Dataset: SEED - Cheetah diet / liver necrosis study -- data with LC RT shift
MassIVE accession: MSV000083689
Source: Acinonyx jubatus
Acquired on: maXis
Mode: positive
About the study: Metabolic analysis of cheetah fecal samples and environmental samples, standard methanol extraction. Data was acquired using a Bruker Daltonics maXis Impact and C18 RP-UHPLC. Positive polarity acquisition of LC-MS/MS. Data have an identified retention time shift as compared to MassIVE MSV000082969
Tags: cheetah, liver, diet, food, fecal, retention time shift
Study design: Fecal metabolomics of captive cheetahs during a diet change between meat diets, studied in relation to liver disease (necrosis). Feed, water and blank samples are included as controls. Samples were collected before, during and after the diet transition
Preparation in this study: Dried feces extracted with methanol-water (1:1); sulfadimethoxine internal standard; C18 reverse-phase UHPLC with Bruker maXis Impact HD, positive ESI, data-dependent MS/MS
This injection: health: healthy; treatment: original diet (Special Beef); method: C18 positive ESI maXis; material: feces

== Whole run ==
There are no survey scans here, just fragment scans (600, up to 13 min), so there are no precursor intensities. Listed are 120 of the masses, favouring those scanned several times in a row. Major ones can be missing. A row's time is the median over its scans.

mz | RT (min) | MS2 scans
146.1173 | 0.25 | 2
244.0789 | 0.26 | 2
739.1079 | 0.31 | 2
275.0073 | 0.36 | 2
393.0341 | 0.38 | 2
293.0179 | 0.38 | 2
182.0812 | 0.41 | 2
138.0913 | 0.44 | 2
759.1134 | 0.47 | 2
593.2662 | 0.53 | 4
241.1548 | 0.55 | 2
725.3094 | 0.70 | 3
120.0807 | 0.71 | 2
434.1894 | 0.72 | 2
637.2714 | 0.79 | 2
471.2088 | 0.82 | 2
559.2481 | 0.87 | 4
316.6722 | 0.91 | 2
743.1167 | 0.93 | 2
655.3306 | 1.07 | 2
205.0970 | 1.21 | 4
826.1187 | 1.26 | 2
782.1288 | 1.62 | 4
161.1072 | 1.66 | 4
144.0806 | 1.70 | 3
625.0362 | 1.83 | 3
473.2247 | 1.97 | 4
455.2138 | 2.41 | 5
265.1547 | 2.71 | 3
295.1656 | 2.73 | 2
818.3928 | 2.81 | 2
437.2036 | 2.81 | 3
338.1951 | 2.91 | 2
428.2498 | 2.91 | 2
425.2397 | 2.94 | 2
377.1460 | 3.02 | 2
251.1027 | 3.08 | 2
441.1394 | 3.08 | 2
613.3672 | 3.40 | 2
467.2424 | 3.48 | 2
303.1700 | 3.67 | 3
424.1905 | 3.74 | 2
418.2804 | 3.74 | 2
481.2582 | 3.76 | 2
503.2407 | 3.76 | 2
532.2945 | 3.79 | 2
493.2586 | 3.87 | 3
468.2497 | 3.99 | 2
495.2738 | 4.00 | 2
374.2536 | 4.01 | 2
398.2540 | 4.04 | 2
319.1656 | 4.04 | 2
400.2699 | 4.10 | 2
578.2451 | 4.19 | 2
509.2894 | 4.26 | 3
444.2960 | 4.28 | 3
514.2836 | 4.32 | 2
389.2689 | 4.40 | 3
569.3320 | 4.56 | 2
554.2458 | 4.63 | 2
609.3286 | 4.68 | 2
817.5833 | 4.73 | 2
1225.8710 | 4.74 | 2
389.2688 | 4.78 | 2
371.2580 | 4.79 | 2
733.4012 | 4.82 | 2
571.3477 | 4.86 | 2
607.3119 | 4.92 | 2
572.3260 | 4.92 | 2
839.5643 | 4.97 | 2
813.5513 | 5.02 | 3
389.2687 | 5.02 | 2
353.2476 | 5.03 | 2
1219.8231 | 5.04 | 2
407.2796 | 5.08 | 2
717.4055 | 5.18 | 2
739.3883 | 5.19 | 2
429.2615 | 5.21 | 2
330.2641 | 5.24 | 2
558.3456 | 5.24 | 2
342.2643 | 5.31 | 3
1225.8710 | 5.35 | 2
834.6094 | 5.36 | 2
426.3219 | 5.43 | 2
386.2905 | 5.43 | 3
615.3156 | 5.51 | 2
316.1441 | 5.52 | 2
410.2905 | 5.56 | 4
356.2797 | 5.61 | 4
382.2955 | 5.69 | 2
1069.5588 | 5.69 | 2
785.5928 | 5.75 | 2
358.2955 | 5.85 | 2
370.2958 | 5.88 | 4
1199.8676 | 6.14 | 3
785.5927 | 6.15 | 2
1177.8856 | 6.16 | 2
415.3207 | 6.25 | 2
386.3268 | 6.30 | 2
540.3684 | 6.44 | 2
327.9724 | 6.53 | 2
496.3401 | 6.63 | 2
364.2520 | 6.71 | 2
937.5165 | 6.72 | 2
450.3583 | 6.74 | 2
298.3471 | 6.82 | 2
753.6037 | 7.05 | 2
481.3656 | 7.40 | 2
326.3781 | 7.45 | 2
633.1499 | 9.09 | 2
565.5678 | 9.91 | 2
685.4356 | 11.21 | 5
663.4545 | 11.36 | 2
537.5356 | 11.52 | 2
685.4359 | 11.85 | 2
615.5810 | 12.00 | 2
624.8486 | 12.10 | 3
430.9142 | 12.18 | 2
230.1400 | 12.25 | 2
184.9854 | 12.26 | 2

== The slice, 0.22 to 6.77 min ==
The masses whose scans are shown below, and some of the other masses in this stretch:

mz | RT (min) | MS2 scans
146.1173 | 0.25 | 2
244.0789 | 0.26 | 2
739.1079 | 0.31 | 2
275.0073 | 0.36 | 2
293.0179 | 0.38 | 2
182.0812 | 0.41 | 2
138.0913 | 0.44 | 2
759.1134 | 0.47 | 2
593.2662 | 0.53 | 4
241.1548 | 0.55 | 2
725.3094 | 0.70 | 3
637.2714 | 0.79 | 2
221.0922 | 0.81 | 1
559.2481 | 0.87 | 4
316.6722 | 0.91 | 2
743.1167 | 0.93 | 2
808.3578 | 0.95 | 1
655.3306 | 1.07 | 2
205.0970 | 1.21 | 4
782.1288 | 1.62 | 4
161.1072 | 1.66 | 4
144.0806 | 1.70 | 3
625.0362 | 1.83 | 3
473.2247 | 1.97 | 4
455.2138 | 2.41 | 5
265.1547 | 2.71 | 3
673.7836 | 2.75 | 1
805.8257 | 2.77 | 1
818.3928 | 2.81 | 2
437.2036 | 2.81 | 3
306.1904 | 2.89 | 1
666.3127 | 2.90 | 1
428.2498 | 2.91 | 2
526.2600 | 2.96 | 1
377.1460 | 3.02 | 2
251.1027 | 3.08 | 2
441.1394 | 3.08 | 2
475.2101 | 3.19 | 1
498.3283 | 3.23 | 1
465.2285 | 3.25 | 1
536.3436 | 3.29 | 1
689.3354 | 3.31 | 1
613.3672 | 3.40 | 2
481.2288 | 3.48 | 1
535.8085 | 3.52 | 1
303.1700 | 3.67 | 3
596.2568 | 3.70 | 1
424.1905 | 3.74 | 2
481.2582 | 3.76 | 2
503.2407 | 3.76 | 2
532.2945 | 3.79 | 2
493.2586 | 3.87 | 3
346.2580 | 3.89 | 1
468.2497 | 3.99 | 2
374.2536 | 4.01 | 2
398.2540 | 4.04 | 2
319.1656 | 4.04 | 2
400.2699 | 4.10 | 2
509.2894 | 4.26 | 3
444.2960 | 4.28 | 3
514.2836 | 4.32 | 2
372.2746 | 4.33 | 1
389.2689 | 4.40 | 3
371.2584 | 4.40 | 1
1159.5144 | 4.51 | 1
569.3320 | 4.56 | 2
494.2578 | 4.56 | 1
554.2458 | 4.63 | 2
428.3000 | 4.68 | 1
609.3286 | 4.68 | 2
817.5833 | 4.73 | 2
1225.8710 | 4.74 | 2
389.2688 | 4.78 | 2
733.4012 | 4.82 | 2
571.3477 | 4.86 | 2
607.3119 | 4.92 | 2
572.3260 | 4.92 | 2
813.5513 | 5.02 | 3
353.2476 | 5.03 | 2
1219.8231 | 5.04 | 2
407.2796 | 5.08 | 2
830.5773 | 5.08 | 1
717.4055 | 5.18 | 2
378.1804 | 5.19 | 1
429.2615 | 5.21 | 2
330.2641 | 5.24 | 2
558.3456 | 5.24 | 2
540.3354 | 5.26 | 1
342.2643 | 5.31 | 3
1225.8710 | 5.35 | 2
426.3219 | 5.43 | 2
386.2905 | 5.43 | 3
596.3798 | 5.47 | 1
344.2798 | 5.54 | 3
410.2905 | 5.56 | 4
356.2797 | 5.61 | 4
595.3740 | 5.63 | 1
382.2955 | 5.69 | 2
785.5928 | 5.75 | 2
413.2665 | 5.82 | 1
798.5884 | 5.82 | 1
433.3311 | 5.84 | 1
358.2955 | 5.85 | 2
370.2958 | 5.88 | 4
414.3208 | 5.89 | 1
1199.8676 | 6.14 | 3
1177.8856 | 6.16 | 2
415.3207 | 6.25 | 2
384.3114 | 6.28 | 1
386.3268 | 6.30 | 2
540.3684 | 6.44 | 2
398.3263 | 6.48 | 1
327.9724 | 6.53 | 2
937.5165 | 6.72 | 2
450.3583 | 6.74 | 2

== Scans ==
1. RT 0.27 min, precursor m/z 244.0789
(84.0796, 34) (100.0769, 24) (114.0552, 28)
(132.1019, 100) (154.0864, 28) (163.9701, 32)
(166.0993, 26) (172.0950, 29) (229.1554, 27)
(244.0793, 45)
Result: C8H15NNaO6+; most likely C8H15NO6 as [M+Na]+. No structure assigned. Another ion of the same compound would help confirm this. Estimated probability 0.91.

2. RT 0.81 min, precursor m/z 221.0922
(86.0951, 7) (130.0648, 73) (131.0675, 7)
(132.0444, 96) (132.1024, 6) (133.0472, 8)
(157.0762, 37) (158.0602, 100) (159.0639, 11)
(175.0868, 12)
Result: Mass differences fit CH2O2 to 175.0868, CH2O2 + H2O to 157.0762. Tentatively Oxindolylalanine, NC(CC1C(=O)Nc2ccccc21)C(=O)O (C11H12N2O3, [M+H]+). Estimated probability 0.55.
Candidates for C11H12N2O3 [M+H]+, with the chance of each: 0.55 Oxindolylalanine, NC(CC1C(=O)Nc2ccccc21)C(=O)O; 0.06 O=C(O)C1CC2c3ccccc3NOC2N1; 0.05 O=C(O)C1CC2(O)c3ccccc3NC2N1; 0.34 none of these

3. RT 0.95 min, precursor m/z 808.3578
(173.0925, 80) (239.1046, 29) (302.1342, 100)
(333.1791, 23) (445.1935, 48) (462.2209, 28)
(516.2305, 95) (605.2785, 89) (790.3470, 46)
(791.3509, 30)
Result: Mass differences fit H2O to 790.3470, C8H13NO5 to 605.2785. Tentatively CC(=O)NC1C(O)OC(CO)C(O)C1OC(C)C(=O)NC(C)C(=O)NC(CCC(=O)NC(CCCC(N)C(=O)O)C(=O)NC(C)C(=O)NC(C)C(=O)O)C(=O)O or a related isomer (C32H53N7O17, [M+H]+). Estimated probability 0.63.

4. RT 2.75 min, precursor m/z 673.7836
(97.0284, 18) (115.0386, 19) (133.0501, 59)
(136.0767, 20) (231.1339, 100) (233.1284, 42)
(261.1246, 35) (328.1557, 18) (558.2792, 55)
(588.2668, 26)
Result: Small ions: 115.0386 C5H7O3+, 97.0284 C5H5O2+.

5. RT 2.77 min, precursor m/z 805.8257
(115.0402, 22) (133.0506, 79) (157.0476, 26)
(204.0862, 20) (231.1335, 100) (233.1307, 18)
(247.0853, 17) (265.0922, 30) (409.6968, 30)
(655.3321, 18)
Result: Small ions: 133.0506 C6H5N4+.

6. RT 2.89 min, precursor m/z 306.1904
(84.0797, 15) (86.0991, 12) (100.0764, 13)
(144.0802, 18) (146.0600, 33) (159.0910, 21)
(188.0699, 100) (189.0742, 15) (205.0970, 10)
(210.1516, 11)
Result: No annotation.

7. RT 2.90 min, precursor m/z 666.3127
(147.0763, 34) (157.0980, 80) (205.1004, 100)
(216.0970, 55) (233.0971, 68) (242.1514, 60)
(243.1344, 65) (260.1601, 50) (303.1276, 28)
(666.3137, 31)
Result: C26H48N7O11S+; most likely C26H47N7O11S as [M+H]+. No structure assigned. Estimated probability 0.95.

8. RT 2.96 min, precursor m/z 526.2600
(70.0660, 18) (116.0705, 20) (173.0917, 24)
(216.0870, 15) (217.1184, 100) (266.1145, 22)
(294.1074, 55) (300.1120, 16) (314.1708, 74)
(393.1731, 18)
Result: Small ions: 173.0917 C7H13N2O3+, 116.0705 C5H10NO2+.

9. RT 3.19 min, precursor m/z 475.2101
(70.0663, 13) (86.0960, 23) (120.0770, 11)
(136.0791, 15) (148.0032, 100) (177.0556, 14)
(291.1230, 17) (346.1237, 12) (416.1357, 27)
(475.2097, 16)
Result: Mass differences fit C3H9N to 416.1357. Best ion formula, uncertain: C19H36N2NaO8S+. This scan alone may not settle the call. Estimated probability 0.55.
Candidates for C19H36N2O8S [M+Na]+, with the chance of each: 0.11 C[N+](C)(C)CC(CC(=O)[O-])OC(=O)CCCCCCCCC(=O)NCCS(=O)(=O)O (in silico); 0.89 none of these

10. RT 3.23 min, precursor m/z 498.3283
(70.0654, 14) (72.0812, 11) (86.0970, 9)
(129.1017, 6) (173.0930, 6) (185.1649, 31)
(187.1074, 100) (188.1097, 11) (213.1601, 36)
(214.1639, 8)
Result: C24H44N5O6+; most likely C24H43N5O6 as [M+H]+. No structure assigned. Estimated probability 0.91.

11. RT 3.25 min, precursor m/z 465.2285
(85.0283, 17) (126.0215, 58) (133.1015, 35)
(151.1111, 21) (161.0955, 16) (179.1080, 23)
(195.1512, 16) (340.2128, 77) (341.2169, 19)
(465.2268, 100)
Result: Small ions: 161.0955 C11H13O+, 133.1015 C10H13+, 85.0283 C4H5O2+.

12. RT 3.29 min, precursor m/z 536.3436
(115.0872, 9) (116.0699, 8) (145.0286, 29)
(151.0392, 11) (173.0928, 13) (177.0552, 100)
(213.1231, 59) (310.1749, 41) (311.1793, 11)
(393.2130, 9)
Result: Best ion formula, uncertain: C27H46N5O6+. This scan alone may not settle the call. Estimated probability 0.68.

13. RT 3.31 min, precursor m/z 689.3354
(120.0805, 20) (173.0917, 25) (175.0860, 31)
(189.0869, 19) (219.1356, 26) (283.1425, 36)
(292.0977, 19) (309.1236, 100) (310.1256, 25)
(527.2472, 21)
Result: Small ions: 173.0917 C7H13N2O3+, 120.0805 C8H10N+.

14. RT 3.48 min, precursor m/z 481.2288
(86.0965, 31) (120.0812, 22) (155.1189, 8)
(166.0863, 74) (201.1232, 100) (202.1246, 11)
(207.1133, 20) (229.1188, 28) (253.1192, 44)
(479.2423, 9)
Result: C22H33N4O8+; most likely C22H32N4O8 as [M+H]+. No structure assigned. Estimated probability 0.98.
Candidates for C22H32N4O8 [M+H]+, with the chance of each: 0.08 CC(C)CC(NC(=O)C(N)CC(=O)O)C(=O)NC(CO)C(=O)NC(Cc1ccccc1)C(=O)O (in silico); 0.06 CCC(C)C(NC(=O)C(N)CC(=O)O)C(=O)NC(CO)C(=O)NC(Cc1ccccc1)C(=O)O (in silico); 0.86 none of these

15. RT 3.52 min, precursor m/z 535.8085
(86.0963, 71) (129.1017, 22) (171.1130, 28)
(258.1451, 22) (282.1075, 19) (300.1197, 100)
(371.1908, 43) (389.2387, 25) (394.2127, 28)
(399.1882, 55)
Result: Small ions: 171.1130 C8H15N2O2+, 129.1017 C6H13N2O+, 86.0963 C5H12N+.

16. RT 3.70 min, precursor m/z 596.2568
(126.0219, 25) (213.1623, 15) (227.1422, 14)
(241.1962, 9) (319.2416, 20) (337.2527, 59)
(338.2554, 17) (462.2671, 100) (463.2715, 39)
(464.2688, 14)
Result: The ion is C26H46NO10S2+. Estimated probability 0.97.

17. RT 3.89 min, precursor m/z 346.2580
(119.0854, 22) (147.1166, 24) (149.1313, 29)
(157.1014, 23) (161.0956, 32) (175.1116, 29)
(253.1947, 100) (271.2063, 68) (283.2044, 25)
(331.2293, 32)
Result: Small ions: 157.1014 C12H13+, 147.1166 C11H15+, 119.0854 C9H11+.

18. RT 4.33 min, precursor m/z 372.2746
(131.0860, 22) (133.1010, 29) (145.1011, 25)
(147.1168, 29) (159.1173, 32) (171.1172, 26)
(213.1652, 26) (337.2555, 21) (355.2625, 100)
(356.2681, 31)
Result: Best ion formula, uncertain: C20H38NO5+. This scan alone may not settle the call. Estimated probability 0.83.

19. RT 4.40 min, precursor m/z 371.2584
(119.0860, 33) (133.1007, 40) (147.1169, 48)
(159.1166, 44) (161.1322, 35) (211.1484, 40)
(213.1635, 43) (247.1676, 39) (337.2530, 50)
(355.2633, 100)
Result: The ion is C24H35O3+. Estimated probability 1.00.

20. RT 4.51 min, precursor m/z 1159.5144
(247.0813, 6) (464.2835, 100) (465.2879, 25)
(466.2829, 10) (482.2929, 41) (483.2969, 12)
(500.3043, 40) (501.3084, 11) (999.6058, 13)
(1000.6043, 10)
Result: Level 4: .

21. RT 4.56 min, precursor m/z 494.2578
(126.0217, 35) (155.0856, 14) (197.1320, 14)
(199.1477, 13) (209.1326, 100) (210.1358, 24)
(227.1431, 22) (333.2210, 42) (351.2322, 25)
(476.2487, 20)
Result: The ion is C26H40NO6S+. Estimated probability 0.97.
Candidates, with the chance of each: 0.12 CC(CCC(=O)NCCS(=O)(=O)O)C1CCC2C3C(O)CC4=CC(=O)CCC4(C)C3CC(O)C12C as [M+H-H2O]+ (in silico); 0.09 CC(CCC(=O)NCCS(=O)(=O)O)C1CCC2C3C=CC4=CC(=O)CCC4(C)C3CC(O)C12C as [M+H]+ (in silico); 0.79 none of these

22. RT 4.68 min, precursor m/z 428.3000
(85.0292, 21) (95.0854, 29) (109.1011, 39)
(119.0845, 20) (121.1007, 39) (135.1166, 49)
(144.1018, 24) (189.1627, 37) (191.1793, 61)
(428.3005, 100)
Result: The ion is C23H42NO6+. Estimated probability 0.99.

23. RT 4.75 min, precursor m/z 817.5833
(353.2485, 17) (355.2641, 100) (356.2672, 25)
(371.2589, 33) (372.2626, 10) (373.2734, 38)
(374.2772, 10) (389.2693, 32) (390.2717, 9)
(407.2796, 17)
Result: The ion is C48H81O10+.

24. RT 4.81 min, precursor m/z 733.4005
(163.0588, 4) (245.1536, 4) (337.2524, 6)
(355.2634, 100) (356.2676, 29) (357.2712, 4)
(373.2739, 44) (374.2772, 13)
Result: The ion is C36H61O15+. Estimated probability 0.99. Class: Steroids and steroid derivatives.

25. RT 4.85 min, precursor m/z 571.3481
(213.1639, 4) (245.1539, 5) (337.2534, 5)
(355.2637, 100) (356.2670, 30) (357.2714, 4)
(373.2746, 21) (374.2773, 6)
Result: The ion is C30H51O10+. Some main peaks are unassigned, so the spectrum may be mixed.

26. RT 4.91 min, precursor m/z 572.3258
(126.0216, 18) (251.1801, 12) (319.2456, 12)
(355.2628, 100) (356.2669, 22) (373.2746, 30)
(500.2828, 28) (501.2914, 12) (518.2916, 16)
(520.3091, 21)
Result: The ion is C29H50NO8S+. This scan alone may not settle the call. Estimated probability 0.96.

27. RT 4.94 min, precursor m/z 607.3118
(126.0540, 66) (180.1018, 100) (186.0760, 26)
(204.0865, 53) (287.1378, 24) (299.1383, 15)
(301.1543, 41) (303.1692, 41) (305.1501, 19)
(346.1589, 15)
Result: Best ion formula, uncertain: C33H43N4O7+. Estimated probability 0.87. Class: Tetrapyrroles and derivatives. This scan alone may not settle the call.

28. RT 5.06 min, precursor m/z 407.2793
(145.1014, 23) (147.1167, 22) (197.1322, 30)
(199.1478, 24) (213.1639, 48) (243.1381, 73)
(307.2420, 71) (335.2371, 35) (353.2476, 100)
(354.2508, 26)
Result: Neutral formula C24H38O5 ([M+H]+); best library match 3-alpha-7-beta-12-keto, SMILES CC(CCC(=O)O)C1CCC2C3C(O)CC4CC(O)CCC4(C)C3CC(=O)C12C.

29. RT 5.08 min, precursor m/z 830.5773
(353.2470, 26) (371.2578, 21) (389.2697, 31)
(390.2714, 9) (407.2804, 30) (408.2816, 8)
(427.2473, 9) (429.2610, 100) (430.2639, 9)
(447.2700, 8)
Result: Comes out with scan 28, and the two masses fit one molecule, C24H38O5, as [M+H]+ there and [2M+NH4]+ here. So this ion is probably C48H80NO10+.

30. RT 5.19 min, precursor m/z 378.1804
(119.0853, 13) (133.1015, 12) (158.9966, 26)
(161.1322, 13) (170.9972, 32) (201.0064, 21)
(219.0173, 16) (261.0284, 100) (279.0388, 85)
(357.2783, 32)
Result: Small ions: 161.1322 C12H17+, 133.1015 C10H13+, 119.0853 C9H11+.

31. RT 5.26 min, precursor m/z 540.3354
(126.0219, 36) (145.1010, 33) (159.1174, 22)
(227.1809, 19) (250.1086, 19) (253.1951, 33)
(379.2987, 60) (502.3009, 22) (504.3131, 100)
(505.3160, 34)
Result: The ion is C29H50NO6S+. Estimated probability 0.99. Class: Steroids and steroid derivatives.
Candidates for C29H51NO7S [M+H-H2O]+, with the chance of each: 0.26 CC(CCCC(C)C1CCC2C3C(O)CC4CC(O)CCC4(C)C3CC(O)C12C)C(=O)NCCS(=O)(=O)O; 0.74 none of these

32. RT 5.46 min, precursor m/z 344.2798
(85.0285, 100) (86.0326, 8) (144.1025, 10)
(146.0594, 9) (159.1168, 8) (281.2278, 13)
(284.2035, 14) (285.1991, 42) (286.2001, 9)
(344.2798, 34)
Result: The ion is C19H38NO4+. Estimated probability 1.00.

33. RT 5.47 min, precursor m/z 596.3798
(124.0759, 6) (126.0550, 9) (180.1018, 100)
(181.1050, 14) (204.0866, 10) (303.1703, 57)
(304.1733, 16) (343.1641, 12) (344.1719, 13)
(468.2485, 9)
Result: Best ion formula, uncertain: C32H54NO9+. Another ion of the same compound would help confirm this.

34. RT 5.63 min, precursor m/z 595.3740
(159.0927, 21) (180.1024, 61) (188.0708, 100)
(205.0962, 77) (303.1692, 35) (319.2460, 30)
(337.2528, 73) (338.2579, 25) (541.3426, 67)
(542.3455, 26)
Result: Mass differences fit 3 H2O to 541.3426. Tentatively Trp-CA, CC(CCC(=O)NC(Cc1c[nH]c2ccccc12)C(=O)O)C1CCC2C3C(O)CC4CC(O)CCC4(C)C3CC(O)C12C (C35H50N2O6, [M+H]+). Estimated probability 0.67. Class: Steroids and steroid derivatives.
Candidates for C35H50N2O6 [M+H]+, with the chance of each: 0.67 Trp-CA, CC(CCC(=O)NC(Cc1c[nH]c2ccccc12)C(=O)O)C1CCC2C3C(O)CC4CC(O)CCC4(C)C3CC(O)C12C; 0.33 none of these

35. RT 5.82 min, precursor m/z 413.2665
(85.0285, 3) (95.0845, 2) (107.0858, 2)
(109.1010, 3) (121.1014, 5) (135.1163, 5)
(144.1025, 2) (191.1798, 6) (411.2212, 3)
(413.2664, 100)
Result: Tentatively 12-Ketolithocholic acid, CC(CCC(=O)O)C1CCC2C3CCC4CC(O)CCC4(C)C3CC(=O)C12C or a related isomer (C24H38O4, [M+Na]+). Estimated probability 0.64.
Candidates for C24H38O4 [M+Na]+, with the chance of each: 0.46 12-Ketolithocholic acid, CC(CCC(=O)O)C1CCC2C3CCC4CC(O)CCC4(C)C3CC(=O)C12C; 0.06 CC(CCC(=O)O)C1CCC2C3CC(=O)C4CC(O)CCC4(C)C3CCC12C; 0.05 3a,7k-chenodeoxy-cholic-acid, CC(CCC(=O)O)C1CCC2C3C(=O)CC4CC(O)CCC4(C)C3CCC12C; 0.04 7beta-Hydroxy-12-oxo-5beta-cholan-24-oic Acid, CC(CCC(=O)O)C1CCC2C3C(O)CC4CCCCC4(C)C3CC(=O)C12C; 0.04 3beta-Hydroxy-11-oxo-5beta-cholan-24-oic Acid, CC(CCC(=O)O)C1CCC2C3CCC4CC(O)CCC4(C)C3C(=O)CC12C; 0.35 none of these

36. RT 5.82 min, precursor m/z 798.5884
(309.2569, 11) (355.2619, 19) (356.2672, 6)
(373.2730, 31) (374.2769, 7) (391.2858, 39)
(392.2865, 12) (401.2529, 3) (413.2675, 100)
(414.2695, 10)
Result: Comes out with scan 35, and together they fit one molecule, C24H38O4, as [M+Na]+ there and [2M+NH4]+ here. So this ion is probably C48H80NO8+.

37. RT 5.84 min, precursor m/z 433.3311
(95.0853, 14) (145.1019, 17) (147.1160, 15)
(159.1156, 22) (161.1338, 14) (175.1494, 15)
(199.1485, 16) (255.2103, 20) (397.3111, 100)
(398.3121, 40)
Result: [M+H-H2O]+, C27H46O5, CC(CCCC(C)C1CCC2C3C(O)CC4CC(O)CCC4(C)C3CC(O)C12C)C(=O)O, trihydroxycholestanoic acid [level 2]

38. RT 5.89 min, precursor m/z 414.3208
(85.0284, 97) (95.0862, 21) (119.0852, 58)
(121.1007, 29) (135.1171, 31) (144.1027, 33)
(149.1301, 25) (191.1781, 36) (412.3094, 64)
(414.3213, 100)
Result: Level 3: CAR 16:1;O | C23H43NO5 | [M+H]+. Only the carbons, unsaturation and extra oxygens of the chain are known.

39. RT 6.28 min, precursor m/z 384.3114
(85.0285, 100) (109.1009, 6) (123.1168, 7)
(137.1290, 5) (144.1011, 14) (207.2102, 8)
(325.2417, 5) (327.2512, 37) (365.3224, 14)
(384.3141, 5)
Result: [M]+ of CAR 15:1, C22H42NO4. Estimated probability 0.93.

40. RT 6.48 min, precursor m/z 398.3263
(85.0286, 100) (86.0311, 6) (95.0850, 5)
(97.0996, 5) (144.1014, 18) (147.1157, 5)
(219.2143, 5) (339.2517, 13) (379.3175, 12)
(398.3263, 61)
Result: Fragments are those of a acylcarnitine. Mass fits CAR 16:1, C23H43NO4, as [M+H]+.

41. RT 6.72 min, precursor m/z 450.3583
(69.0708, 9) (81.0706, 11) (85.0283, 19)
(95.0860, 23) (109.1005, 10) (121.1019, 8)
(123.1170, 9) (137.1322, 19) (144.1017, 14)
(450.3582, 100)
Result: Lipid: CAR 20:3 (C27H47NO4, [M+H]+).

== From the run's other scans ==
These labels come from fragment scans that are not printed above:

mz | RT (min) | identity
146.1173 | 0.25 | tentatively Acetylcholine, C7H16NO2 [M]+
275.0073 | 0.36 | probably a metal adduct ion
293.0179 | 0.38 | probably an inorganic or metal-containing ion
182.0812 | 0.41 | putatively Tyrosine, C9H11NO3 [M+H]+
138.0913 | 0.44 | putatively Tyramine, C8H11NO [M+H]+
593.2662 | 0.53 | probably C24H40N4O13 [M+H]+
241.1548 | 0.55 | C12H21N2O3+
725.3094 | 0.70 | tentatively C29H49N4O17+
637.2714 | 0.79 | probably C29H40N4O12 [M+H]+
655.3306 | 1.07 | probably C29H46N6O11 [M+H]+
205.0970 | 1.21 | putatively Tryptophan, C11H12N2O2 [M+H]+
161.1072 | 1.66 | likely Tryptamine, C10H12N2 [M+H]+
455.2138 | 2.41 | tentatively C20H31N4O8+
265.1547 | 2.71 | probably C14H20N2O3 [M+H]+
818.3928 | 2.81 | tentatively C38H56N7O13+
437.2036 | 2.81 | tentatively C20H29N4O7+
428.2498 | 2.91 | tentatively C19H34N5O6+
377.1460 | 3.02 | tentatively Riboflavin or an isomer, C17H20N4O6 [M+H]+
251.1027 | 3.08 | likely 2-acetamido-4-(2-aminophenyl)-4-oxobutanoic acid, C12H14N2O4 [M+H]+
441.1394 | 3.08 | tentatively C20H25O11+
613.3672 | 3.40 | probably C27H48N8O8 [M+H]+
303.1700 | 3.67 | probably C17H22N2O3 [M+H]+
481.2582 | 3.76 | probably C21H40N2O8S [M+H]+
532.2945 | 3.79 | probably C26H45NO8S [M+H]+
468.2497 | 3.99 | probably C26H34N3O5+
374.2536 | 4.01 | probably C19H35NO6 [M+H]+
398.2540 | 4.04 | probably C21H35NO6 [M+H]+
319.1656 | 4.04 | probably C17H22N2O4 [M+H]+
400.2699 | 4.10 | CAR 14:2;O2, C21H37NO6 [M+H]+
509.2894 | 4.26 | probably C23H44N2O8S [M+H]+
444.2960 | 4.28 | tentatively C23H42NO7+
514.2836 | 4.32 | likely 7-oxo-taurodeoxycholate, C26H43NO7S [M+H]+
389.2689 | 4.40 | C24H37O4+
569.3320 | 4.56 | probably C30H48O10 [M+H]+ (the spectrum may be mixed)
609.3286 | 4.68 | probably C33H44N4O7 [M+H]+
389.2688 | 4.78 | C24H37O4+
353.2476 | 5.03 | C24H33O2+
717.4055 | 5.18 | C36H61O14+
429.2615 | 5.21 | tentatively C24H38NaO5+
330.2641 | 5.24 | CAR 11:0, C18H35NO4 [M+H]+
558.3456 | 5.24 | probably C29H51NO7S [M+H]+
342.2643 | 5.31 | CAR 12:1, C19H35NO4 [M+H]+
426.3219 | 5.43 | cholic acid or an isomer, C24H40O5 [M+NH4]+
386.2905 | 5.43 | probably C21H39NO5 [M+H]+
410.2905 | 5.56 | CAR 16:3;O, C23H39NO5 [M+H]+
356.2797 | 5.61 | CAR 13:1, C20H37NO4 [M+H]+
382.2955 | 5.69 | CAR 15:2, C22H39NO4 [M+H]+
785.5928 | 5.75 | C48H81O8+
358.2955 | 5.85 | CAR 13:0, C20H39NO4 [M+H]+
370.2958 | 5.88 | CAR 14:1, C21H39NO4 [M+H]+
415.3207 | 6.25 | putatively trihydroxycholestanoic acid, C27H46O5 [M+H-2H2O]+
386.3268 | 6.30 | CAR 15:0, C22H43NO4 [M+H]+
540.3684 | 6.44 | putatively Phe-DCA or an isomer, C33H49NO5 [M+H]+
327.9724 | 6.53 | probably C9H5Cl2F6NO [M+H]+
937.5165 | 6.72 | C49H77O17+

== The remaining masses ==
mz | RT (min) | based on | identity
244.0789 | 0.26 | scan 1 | probably C8H15NO6 [M+Na]+
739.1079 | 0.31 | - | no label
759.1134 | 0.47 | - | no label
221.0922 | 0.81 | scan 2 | tentatively Oxindolylalanine, C11H12N2O3 [M+H]+
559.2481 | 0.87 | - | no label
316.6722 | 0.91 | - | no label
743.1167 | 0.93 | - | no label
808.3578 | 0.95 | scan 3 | tentatively CC(=O)NC1C(O)OC(CO)C(O)C1OC(C)C(=O)NC(C)C(=O)NC(CCC(=O)NC(CCCC(N)C(=O)O)C(=O)NC(C)C(=O)NC(C)C(=O)O)C(=O)O or an isomer, C32H53N7O17 [M+H]+
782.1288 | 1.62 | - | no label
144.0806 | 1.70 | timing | probably [M+H-NH3]+ of the molecule that gives 161.1072 (likely Tryptamine)
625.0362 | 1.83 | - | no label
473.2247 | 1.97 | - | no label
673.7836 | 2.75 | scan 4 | no label
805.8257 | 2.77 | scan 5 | no label
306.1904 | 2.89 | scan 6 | no label
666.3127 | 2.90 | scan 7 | probably C26H47N7O11S [M+H]+
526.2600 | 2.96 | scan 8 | no label
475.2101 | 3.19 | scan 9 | tentatively C19H36N2NaO8S+
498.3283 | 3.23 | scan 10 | probably C24H43N5O6 [M+H]+
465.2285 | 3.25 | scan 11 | no label
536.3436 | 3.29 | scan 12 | tentatively C27H46N5O6+
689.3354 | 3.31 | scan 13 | no label
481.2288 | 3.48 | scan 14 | probably C22H32N4O8 [M+H]+
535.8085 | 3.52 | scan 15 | no label
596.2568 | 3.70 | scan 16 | C26H46NO10S2+
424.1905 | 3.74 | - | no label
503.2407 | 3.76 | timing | probably [M+Na]+ of the molecule that gives 481.2582 (C21H40N2O8S)
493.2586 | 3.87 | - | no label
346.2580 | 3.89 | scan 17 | no label
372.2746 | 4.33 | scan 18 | tentatively C20H38NO5+
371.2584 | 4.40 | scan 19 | C24H35O3+
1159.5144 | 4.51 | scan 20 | no label
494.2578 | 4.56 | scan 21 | C26H40NO6S+
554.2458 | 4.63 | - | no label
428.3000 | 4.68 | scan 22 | C23H42NO6+
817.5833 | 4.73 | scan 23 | probably C48H81O10+
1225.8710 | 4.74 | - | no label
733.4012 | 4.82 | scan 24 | C36H61O15+
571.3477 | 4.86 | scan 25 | probably C30H51O10+ (the spectrum may be mixed)
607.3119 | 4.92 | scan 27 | tentatively C33H43N4O7+
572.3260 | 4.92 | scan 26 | probably C29H50NO8S+
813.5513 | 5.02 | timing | probably [2M+H]+ of the molecule that gives 407.2796 (putatively 3-alpha-7-beta-12-keto)
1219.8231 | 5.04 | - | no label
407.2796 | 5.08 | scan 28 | putatively 3-alpha-7-beta-12-keto, C24H38O5 [M+H]+
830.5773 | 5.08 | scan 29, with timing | probably [2M+NH4]+ of the molecule that gives 407.2796 (putatively 3-alpha-7-beta-12-keto)
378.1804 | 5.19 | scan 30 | no label
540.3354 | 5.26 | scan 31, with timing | probably [M+H-H2O]+ of the molecule that gives 558.3456 (C29H51NO7S)
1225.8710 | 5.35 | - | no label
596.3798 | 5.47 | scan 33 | tentatively C32H54NO9+
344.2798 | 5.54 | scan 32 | C19H38NO4+
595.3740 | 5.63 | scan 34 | tentatively Trp-CA, C35H50N2O6 [M+H]+
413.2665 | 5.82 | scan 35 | tentatively 12-Ketolithocholic acid or an isomer, C24H38O4 [M+Na]+
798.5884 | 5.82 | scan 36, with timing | probably [2M+NH4]+ of the molecule that gives 413.2665 (tentatively 12-Ketolithocholic acid or an isomer)
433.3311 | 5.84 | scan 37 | putatively trihydroxycholestanoic acid, C27H46O5 [M+H-H2O]+
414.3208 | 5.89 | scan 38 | CAR 16:1;O, C23H43NO5 [M+H]+
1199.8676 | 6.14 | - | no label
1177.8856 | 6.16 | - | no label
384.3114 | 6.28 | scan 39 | CAR 15:1, C22H42NO4 [M]+
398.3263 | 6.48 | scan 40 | CAR 16:1, C23H43NO4 [M+H]+
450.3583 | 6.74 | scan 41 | CAR 20:3, C27H47NO4 [M+H]+

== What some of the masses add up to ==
- At 1.66 min, 2 masses probably come from one molecule, likely Tryptamine (C10H12N2): 161.1072 [M+H]+ and 144.0806 [M+H-NH3]+.
- At 3.76 min, 2 masses probably come from one molecule, C21H40N2O8S: 481.2582 [M+H]+ and 503.2407 [M+Na]+.
- At 5.08 min, 3 masses probably come from one molecule, putatively 3-alpha-7-beta-12-keto (C24H38O5): 407.2796 [M+H]+, 813.5513 [2M+H]+ and 830.5773 [2M+NH4]+.
- At 5.24 min, 2 masses probably come from one molecule, C29H51NO7S: 558.3456 [M+H]+ and 540.3354 [M+H-H2O]+.
- At 5.82 min, 2 masses probably come from one molecule, tentatively 12-Ketolithocholic acid or an isomer (C24H38O4): 413.2665 [M+Na]+ and 798.5884 [2M+NH4]+.